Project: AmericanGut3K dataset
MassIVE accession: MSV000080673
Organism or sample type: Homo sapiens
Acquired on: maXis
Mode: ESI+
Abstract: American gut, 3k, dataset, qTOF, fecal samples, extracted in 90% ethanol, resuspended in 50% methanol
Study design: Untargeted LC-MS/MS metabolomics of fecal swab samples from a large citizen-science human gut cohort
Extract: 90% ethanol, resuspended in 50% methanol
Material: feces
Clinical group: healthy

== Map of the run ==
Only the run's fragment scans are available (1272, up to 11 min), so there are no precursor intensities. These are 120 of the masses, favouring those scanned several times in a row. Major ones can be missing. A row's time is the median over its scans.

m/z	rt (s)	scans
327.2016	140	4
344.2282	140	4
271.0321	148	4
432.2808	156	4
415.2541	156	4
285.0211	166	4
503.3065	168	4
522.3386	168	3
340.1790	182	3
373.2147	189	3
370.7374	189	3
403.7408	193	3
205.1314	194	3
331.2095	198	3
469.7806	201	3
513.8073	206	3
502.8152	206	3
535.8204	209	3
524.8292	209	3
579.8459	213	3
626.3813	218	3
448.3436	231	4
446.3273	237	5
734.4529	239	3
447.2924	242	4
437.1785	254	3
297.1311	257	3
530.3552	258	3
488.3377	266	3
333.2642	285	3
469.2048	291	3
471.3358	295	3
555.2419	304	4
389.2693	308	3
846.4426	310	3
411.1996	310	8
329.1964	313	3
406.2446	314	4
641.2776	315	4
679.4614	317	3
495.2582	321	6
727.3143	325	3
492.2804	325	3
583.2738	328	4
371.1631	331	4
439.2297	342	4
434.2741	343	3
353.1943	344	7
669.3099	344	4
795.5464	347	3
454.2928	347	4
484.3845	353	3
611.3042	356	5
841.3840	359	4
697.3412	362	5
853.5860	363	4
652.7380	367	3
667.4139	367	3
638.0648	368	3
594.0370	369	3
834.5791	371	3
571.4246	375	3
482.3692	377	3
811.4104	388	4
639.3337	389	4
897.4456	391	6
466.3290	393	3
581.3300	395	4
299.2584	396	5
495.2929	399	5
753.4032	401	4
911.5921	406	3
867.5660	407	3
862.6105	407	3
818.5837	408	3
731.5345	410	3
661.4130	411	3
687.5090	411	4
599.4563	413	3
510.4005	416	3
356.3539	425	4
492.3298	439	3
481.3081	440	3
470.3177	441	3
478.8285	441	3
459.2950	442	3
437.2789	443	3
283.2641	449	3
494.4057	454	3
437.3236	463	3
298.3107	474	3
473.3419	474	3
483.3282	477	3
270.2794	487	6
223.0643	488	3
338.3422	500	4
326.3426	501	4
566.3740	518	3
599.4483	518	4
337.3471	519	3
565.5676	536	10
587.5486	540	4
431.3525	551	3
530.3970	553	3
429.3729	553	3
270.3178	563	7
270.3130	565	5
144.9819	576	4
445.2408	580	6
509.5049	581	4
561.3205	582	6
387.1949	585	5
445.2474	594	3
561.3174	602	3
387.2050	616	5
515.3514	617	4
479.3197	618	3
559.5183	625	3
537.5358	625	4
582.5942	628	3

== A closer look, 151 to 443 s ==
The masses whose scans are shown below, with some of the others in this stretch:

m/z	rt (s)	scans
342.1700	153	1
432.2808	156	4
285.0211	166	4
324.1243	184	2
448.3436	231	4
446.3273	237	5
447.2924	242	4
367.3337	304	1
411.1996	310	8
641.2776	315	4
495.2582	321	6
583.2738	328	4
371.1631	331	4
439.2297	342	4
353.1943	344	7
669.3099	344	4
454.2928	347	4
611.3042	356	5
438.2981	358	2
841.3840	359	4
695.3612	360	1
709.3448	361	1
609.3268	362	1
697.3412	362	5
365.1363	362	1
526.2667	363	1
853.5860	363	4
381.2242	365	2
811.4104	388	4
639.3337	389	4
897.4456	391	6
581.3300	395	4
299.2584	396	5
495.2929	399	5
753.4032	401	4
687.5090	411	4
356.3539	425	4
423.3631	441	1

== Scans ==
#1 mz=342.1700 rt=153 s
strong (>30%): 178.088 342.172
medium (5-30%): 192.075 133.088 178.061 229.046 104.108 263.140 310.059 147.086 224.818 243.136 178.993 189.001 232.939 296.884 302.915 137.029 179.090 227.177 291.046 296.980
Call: Best ion formula, uncertain: C20H24NO4+. This scan alone may not settle the call.

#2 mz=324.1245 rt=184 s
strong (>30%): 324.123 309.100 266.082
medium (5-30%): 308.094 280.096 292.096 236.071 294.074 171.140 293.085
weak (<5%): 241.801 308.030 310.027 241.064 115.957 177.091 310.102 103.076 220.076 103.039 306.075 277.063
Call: Best ion formula, uncertain: C19H18NO4+.
Peak assignments: 324.123 precursor; 309.100 C18H15NO4+•; 294.074 C17H12NO4+ loss of C2H6; 292.096 C18H14NO3+ loss of CH4O; 280.096 C17H14NO3+ loss of C2H4O; 236.071 C15H10NO2+ loss of C4H8O2; 220.076 C15H10NO+ loss of C4H8O3; 177.091 C11H13O2+ loss of C8H5NO2; 103.076 C5H11O2+; 103.039 C4H7O3+

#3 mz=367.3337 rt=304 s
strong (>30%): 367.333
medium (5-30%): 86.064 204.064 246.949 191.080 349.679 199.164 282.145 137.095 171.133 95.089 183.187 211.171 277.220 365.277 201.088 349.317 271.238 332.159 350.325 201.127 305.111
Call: Best ion formula, uncertain: C22H43N2O2+. This scan alone may not settle the call.

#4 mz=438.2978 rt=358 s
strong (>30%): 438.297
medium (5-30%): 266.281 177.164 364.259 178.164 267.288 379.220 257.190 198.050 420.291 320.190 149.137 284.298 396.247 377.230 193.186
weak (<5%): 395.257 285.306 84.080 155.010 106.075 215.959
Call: Composition C21H45NO6P+; not identified further. This scan alone may not settle the call.

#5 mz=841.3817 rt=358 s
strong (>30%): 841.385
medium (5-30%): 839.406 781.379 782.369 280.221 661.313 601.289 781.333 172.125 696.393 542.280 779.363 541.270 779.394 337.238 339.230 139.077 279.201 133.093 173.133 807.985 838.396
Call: Best ion formula, uncertain: C41H54N8NaO10+. This scan alone may not settle the call.
Peak assignments: 841.385 precursor; 781.333 C40H48N5NaO10+•; 779.363 C40H50N7NaO8+•; 172.125 C13H16+•

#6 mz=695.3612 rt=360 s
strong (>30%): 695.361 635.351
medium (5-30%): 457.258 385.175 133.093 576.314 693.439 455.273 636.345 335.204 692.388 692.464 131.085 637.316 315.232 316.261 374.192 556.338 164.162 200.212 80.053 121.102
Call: Best ion formula, uncertain: C36H55O13+. This scan alone may not settle the call.

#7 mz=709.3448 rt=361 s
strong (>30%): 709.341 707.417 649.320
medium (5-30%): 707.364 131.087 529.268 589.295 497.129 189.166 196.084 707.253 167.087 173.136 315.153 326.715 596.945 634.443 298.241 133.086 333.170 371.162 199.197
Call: Best ion formula, uncertain: C34H54NaO14+. This scan alone may not settle the call.

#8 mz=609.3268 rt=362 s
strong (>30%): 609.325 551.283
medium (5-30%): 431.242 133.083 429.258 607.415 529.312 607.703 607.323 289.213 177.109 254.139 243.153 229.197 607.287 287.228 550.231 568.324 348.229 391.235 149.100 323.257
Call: Best ion formula, uncertain: C33H45N4O7+. This spectrum alone may not be enough to confirm it.

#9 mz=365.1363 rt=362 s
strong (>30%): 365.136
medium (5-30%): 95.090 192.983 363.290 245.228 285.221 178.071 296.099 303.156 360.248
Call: Best ion formula, uncertain: C20H22NaO5+. This ion alone may not settle the call.

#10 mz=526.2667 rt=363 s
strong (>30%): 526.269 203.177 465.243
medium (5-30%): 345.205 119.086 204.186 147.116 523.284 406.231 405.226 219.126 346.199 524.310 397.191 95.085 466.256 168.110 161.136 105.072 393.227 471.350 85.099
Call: By mass alone: 147.116 C11H15+, 119.086 C9H11+, 95.085 C7H11+. No formula scored well. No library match.

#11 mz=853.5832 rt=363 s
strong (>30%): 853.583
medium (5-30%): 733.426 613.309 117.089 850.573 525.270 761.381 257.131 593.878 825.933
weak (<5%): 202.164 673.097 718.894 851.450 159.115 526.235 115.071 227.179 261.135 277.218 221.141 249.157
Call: Best ion formula, uncertain: C42H86NaO15+. This ion alone may not settle the call.

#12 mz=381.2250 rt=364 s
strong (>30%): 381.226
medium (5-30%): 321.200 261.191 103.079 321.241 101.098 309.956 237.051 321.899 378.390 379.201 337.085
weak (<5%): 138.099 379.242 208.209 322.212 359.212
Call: Best ion formula, uncertain: C19H34NaO6+. This scan alone may not settle the call.

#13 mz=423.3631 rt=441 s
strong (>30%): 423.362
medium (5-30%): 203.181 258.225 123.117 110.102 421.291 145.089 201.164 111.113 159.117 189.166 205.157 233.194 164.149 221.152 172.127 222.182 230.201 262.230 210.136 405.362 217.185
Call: Best ion formula, uncertain: C30H47O+.

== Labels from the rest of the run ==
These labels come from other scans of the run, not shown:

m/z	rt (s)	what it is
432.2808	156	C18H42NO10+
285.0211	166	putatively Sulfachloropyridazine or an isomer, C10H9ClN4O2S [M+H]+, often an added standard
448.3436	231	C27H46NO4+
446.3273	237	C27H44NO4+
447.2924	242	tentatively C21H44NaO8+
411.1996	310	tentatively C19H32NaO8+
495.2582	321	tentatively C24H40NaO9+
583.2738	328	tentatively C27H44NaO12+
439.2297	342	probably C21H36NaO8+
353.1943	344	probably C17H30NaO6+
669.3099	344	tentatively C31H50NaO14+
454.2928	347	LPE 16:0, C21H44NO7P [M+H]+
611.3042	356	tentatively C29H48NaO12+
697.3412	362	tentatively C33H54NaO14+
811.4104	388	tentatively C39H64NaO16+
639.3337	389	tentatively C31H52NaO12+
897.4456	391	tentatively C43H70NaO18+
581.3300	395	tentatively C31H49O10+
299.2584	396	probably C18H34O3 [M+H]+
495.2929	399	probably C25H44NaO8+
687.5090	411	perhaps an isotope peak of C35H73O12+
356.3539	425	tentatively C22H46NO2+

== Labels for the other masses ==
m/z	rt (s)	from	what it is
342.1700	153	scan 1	tentatively C20H24NO4+
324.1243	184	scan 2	tentatively C19H18NO4+
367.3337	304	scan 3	tentatively C22H43N2O2+
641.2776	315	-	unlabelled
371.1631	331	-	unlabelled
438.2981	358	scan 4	probably C21H45NO6P+
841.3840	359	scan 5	tentatively C41H54N8NaO10+
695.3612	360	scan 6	tentatively C36H55O13+
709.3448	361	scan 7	tentatively C34H54NaO14+
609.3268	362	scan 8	tentatively C33H45N4O7+
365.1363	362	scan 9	tentatively C20H22NaO5+
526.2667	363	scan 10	unlabelled
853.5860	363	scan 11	tentatively C42H86NaO15+
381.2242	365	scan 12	tentatively C19H34NaO6+
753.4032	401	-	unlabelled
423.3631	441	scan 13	tentatively C30H47O+